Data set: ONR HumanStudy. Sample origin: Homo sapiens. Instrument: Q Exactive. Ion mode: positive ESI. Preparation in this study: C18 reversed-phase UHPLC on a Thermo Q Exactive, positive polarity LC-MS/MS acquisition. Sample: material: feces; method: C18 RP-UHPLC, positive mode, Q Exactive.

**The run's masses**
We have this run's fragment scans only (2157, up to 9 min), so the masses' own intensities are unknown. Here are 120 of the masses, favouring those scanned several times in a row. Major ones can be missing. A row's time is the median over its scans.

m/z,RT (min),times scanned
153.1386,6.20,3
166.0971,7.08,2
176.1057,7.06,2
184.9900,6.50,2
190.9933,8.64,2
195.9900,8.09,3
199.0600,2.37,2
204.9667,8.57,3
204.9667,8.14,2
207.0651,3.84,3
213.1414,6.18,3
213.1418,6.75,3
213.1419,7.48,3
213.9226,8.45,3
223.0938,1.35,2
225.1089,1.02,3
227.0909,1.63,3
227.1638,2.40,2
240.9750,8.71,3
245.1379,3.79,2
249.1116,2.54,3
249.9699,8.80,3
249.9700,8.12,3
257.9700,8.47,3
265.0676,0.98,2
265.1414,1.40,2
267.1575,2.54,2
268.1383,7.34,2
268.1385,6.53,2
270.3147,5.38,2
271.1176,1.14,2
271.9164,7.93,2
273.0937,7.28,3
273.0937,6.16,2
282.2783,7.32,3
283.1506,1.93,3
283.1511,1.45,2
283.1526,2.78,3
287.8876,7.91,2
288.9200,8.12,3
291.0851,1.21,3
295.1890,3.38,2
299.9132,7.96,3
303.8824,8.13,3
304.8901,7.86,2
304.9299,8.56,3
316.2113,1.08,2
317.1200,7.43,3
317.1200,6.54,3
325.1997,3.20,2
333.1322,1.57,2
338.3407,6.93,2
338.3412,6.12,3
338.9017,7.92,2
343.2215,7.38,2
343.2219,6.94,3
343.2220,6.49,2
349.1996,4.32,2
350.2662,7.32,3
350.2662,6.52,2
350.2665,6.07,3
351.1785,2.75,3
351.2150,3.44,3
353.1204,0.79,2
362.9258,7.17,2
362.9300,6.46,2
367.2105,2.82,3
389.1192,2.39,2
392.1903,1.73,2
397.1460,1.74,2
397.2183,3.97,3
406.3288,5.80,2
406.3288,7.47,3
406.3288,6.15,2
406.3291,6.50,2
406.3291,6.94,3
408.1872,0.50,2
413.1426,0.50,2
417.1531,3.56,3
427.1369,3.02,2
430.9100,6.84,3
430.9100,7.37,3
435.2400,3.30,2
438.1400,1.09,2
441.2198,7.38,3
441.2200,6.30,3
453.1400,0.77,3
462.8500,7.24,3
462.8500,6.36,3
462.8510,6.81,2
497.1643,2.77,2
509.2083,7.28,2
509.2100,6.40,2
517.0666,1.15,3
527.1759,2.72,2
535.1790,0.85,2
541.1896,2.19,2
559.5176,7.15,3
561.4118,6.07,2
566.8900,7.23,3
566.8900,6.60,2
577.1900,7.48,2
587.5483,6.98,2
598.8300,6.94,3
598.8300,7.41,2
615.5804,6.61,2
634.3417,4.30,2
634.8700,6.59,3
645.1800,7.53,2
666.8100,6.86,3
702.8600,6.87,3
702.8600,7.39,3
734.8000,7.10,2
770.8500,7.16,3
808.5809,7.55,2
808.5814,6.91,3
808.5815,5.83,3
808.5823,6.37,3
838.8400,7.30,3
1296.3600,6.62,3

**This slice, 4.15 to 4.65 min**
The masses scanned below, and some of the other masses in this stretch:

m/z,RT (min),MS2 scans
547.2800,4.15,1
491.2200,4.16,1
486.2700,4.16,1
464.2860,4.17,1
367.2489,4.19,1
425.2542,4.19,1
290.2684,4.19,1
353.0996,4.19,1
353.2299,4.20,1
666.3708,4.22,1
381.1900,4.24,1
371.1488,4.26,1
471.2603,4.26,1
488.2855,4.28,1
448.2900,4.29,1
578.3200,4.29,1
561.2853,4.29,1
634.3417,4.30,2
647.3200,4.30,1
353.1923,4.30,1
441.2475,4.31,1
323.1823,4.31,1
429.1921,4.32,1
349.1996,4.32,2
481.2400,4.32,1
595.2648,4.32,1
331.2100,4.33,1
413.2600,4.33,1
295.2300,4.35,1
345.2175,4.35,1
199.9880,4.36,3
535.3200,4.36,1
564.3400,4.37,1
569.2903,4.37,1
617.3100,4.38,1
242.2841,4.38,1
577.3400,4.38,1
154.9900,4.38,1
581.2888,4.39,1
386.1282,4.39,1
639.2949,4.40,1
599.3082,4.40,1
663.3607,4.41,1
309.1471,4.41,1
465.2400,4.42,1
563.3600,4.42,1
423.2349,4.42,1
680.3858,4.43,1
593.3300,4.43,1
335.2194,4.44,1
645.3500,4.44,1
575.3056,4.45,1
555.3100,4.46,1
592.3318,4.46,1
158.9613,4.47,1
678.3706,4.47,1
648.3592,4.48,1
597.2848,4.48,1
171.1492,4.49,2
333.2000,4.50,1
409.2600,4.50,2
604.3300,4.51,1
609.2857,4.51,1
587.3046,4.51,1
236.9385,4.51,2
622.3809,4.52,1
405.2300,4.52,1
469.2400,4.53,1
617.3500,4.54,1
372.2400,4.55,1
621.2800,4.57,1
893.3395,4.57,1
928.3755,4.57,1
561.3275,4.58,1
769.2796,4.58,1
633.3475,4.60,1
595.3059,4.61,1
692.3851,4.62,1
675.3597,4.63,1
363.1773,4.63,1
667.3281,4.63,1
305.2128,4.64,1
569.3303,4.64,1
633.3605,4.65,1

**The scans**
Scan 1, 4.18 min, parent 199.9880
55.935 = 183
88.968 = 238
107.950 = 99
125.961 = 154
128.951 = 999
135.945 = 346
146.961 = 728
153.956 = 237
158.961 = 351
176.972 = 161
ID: Likely inorganic or metal-containing ion.

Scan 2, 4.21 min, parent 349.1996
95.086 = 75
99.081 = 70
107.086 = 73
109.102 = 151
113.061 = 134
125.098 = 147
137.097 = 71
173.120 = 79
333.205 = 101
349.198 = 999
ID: Ion formula probably C20H29O5+. May be an in-source fragment.

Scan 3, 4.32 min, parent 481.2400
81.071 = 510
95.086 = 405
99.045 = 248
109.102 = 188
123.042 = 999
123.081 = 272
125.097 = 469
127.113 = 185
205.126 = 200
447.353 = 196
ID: Ion formula C23H38NaO9+; adduct and structure open. This ion alone may not settle the call.

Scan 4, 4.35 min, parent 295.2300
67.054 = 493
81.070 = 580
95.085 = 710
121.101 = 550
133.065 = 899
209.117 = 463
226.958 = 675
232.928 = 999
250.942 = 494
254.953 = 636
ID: Fragments with one fitting formula: 95.085 C7H11+, 81.070 C6H9+, 67.054 C5H7+.

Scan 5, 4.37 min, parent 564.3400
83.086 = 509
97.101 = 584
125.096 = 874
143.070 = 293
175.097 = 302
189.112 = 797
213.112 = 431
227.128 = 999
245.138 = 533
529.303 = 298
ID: Ion formula probably C27H50NO11+.

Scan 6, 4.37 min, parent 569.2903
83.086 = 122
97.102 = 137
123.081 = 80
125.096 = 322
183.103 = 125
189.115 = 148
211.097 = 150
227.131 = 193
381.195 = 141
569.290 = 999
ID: Ion formula probably C27H46NaO11+.

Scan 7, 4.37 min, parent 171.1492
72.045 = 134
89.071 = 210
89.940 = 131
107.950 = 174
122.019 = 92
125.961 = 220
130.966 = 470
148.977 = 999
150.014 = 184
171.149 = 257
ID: Ion formula probably C9H19N2O+. Much of the strong signal is not assigned to this ion.

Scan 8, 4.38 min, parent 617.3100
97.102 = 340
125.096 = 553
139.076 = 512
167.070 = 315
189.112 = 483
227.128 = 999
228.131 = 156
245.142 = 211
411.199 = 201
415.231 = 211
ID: Ion formula probably C30H49O13+.

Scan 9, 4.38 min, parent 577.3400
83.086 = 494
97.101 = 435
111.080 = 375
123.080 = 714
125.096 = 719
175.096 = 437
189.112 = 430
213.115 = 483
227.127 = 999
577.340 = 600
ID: Fragments with one fitting formula: 97.101 C7H13+, 83.086 C6H11+.

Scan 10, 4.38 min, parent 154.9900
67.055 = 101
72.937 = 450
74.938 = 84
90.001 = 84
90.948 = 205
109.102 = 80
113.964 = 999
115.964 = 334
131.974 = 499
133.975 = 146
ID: Likely inorganic or metal-containing ion.

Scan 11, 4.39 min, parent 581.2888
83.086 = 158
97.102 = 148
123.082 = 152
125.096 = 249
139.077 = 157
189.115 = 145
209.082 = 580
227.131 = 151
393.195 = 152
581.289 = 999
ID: Fragments with one fitting formula: 123.082 C8H11O+, 97.102 C7H13+, 83.086 C6H11+.

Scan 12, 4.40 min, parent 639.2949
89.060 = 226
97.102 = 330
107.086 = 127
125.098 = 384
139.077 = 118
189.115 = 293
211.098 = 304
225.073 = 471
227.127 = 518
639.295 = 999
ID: Ion formula probably C30H48NaO13+.

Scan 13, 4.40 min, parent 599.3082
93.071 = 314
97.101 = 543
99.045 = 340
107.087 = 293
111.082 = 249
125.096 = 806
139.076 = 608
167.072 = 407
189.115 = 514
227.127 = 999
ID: Likely formula C30H46O12 ([M+H]+, ion C30H47O12+).

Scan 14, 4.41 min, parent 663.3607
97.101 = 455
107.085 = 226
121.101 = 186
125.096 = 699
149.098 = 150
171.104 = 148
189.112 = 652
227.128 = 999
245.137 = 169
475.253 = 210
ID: Likely formula C32H54O14 ([M+H]+, ion C32H55O14+).

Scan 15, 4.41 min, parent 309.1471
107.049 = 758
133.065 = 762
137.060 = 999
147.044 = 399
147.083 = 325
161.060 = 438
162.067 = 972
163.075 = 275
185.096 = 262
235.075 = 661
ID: Unknown.

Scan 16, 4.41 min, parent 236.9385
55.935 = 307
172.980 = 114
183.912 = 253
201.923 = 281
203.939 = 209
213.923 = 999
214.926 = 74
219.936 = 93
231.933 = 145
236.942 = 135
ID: Likely inorganic or metal-containing ion.

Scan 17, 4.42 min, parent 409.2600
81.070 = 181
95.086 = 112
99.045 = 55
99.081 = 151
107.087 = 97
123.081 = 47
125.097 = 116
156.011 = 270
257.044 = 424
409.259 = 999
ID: Fragments with one fitting formula: 125.097 C8H13O+, 107.087 C8H11+, 99.081 C6H11O+, 95.086 C7H11+, 81.070 C6H9+.

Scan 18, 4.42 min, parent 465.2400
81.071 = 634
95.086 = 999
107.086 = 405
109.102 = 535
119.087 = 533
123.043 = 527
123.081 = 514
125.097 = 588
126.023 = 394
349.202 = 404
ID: Fragments with one fitting formula: 125.097 C8H13O+, 123.081 C8H11O+, 109.102 C8H13+, 95.086 C7H11+, 81.071 C6H9+.

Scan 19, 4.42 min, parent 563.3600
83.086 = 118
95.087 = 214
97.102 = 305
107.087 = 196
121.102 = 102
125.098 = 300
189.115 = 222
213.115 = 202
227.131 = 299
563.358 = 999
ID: Fragments with one fitting formula: 121.102 C9H13+, 107.087 C8H11+, 97.102 C7H13+, 95.087 C7H11+, 83.086 C6H11+.

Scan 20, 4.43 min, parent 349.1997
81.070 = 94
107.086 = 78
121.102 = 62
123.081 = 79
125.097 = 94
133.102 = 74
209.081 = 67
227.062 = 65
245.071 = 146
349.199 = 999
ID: Likely formula C20H28O5 ([M+H]+, ion C20H29O5+).

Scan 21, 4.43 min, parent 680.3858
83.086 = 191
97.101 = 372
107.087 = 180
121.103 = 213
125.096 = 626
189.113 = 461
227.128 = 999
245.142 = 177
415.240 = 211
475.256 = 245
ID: Appears at about the same time as scan 14, and together they fit one molecule, C32H54O14, as [M+H]+ there and [M+NH4]+ here. So this ion is probably C32H58NO14+.

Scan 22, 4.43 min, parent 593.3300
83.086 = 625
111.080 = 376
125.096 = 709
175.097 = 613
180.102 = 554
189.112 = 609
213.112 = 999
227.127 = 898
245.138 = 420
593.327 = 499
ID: [M+H]+ of C33H44N4O6; best candidate, uncertain: Urobilinogen, CCC1=C(C)C(Cc2[nH]c(Cc3[nH]c(CC4NC(=O)C(C)=C4CC)c(C)c3CCC(=O)O)c(CCC(=O)O)c2C)NC1=O. Class: Tetrapyrroles and derivatives. A better scan would help confirm this.
Ranked candidates for C33H44N4O6 [M+H]+:
Urobilinogen, CCC1=C(C)C(Cc2[nH]c(Cc3[nH]c(CC4NC(=O)C(C)=C4CC)c(C)c3CCC(=O)O)c(CCC(=O)O)c2C)NC1=O 0.55
CCC1=C(C)C(Cc2[nH]c(Cc3[nH]c(CC4NC(=O)C(CC)=C4C)c(C)c3CCC(=O)O)c(CCC(=O)O)c2C)NC1=O 0.05
none of these 0.40

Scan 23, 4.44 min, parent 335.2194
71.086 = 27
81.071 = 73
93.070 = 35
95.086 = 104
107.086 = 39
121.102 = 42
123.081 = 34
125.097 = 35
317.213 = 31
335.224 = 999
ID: Ion formula probably C20H31O4+.

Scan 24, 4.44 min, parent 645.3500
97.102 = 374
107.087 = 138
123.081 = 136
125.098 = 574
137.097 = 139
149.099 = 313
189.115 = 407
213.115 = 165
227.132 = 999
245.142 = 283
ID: Elutes with scan 14, and together they fit one molecule, C32H54O14, as [M+H]+ there and [M+H-H2O]+ here. That would make the ion C32H53O13+.

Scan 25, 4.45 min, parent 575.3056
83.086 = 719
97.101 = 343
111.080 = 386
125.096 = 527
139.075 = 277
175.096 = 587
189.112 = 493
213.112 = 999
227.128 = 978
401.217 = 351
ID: Ion formula probably C28H47O12+.

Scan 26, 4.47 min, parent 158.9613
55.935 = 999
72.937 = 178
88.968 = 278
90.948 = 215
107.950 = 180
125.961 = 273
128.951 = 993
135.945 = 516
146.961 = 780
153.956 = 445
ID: Likely salt cluster ion.

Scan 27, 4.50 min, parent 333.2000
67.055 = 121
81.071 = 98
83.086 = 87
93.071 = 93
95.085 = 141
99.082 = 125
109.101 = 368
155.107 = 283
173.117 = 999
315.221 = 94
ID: Formula candidates: C15H29N2O6+, score 0.12. Fragments with one fitting formula: 109.101 C8H13+, 99.082 C6H11O+, 93.071 C7H9+, 81.071 C6H9+, 67.055 C5H7+.

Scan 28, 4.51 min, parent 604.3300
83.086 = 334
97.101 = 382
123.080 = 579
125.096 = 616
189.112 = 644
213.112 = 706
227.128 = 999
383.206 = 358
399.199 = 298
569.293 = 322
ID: Ion formula probably C29H50NO12+. This ion alone may not settle the call.

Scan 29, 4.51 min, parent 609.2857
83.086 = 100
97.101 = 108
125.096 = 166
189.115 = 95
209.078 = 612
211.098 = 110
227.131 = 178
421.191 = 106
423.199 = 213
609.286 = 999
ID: Likely formula C29H46O12 ([M+Na]+, ion C29H46NaO12+). This ion alone may not settle the call.

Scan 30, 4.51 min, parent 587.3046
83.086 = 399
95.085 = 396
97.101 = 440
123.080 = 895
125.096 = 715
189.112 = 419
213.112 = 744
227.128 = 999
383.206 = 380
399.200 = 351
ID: Appears at about the same time as scan 29, and together they fit one molecule, C29H46O12, as [M+Na]+ there and [M+H]+ here. The ion is then C29H47O12+.

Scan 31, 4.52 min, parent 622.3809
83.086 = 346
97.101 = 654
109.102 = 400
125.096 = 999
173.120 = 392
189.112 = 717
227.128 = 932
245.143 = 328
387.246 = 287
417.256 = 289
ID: Ion formula probably C30H56NO12+.

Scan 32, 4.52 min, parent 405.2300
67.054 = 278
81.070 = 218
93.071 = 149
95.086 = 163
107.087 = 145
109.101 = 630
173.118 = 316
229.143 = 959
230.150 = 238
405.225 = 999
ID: Formula candidates: C20H37O6S+, score 0.11. Fragments with one fitting formula: 109.101 C8H13+, 95.086 C7H11+, 93.071 C7H9+, 81.070 C6H9+, 67.054 C5H7+.

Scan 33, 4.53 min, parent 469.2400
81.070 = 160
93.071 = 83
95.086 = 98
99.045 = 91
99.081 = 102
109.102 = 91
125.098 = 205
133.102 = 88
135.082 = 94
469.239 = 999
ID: Ion formula C22H38NaO9+; adduct and structure open. A better scan would help confirm this.

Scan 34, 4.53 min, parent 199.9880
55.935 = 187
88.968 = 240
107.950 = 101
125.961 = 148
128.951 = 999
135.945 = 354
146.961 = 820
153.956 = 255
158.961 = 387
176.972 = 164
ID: Likely inorganic or metal-containing ion.

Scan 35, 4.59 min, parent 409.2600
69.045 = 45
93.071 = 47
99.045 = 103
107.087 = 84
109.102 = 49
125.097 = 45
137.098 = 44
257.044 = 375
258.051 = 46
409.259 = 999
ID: Fragments with one fitting formula: 125.097 C8H13O+, 109.102 C8H13+, 107.087 C8H11+, 99.045 C5H7O2+, 93.071 C7H9+.

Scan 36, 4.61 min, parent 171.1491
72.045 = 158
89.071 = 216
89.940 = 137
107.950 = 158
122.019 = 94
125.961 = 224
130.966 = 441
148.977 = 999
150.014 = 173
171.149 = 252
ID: Ion formula probably C9H19N2O+. Much of the strong signal is not assigned to this ion.

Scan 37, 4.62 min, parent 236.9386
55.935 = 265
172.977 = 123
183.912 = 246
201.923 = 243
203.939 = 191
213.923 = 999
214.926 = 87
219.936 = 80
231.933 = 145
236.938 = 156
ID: Likely inorganic or metal-containing ion.

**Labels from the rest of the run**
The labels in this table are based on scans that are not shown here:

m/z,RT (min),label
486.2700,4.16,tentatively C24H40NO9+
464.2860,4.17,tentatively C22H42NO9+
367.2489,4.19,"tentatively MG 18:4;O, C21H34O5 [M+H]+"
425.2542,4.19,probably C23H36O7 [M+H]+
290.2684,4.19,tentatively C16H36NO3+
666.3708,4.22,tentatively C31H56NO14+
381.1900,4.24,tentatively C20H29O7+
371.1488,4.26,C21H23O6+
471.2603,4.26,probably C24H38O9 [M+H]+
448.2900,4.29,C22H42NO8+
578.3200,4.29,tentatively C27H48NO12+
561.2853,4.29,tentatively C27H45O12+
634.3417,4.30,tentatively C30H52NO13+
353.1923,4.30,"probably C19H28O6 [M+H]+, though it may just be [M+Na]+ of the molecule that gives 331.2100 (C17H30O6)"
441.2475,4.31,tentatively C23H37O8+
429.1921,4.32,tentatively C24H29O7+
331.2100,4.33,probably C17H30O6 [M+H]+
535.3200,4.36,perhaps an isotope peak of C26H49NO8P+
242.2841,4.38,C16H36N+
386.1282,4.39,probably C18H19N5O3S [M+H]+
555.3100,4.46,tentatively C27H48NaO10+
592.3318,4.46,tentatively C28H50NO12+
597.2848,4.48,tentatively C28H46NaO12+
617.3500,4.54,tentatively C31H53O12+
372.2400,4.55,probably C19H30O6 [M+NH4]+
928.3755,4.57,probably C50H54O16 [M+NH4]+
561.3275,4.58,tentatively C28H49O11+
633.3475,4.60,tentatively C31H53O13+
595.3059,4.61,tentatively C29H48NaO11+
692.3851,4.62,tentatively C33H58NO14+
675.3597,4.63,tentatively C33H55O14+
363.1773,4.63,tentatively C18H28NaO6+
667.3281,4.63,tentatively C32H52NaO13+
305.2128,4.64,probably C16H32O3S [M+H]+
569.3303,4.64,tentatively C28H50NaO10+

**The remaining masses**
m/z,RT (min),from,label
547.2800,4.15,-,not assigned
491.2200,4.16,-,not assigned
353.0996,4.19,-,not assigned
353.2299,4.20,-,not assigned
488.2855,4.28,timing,probably [M+NH4]+ of the molecule that gives 471.2603 (C24H38O9)
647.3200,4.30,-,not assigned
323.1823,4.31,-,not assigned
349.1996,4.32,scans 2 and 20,probably C20H28O5 [M+H]+
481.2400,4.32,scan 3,probably C23H38NaO9+
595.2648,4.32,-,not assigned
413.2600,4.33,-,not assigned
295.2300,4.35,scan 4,not assigned
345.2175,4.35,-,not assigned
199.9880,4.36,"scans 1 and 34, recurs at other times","probably an inorganic or metal-containing ion (perhaps background, or a peak's tail)"
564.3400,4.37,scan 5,tentatively C27H50NO11+
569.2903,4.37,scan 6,tentatively C27H46NaO11+
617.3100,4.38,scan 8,tentatively C30H49O13+
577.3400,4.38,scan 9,not assigned
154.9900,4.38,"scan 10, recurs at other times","probably an inorganic or metal-containing ion (perhaps background, or a peak's tail)"
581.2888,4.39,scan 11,not assigned
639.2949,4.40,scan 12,tentatively C30H48NaO13+
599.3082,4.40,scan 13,probably C30H46O12 [M+H]+
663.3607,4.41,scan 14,probably C32H54O14 [M+H]+
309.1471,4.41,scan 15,not assigned
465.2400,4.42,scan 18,not assigned
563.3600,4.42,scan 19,not assigned
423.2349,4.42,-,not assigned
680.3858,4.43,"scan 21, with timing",probably [M+NH4]+ of the molecule that gives 663.3607 (C32H54O14)
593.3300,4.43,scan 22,"tentatively Urobilinogen, C33H44N4O6 [M+H]+"
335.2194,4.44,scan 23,tentatively C20H31O4+
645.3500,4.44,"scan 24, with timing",probably [M+H-H2O]+ of the molecule that gives 663.3607 (C32H54O14)
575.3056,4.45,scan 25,tentatively C28H47O12+
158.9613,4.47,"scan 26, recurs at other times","probably a salt cluster ion (perhaps background, or a peak's tail)"
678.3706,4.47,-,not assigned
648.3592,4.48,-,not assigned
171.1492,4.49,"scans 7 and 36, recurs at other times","tentatively C9H19N2O+ (the spectrum may be mixed) (perhaps background, or a peak's tail)"
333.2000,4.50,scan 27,not assigned
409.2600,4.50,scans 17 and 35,not assigned
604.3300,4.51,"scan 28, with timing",probably [M+NH4]+ of the molecule that gives 587.3046 (C29H46O12)
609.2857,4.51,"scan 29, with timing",probably [M+Na]+ of the molecule that gives 587.3046 (C29H46O12)
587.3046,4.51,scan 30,probably C29H46O12 [M+H]+
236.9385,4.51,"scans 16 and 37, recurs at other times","probably an inorganic or metal-containing ion (perhaps background, or a peak's tail)"
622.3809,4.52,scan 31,tentatively C30H56NO12+
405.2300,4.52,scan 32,not assigned
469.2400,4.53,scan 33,probably C22H38NaO9+
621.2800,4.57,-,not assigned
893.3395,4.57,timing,probably [M+H-H2O]+ of the molecule that gives 928.3755 (C50H54O16)
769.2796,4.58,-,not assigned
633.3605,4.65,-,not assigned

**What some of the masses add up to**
- At 4.26 min, 2 masses probably come from one molecule, C24H38O9: 471.2603 [M+H]+ and 488.2855 [M+NH4]+.
- At 4.41 min, 3 masses probably come from one molecule, C32H54O14: 663.3607 [M+H]+, 680.3858 [M+NH4]+ and 645.3500 [M+H-H2O]+.
- At 4.51 min, 3 masses probably come from one molecule, C29H46O12: 587.3046 [M+H]+, 609.2857 [M+Na]+ and 604.3300 [M+NH4]+.
- At 4.57 min, 2 masses probably come from one molecule, C50H54O16: 928.3755 [M+NH4]+ and 893.3395 [M+H-H2O]+.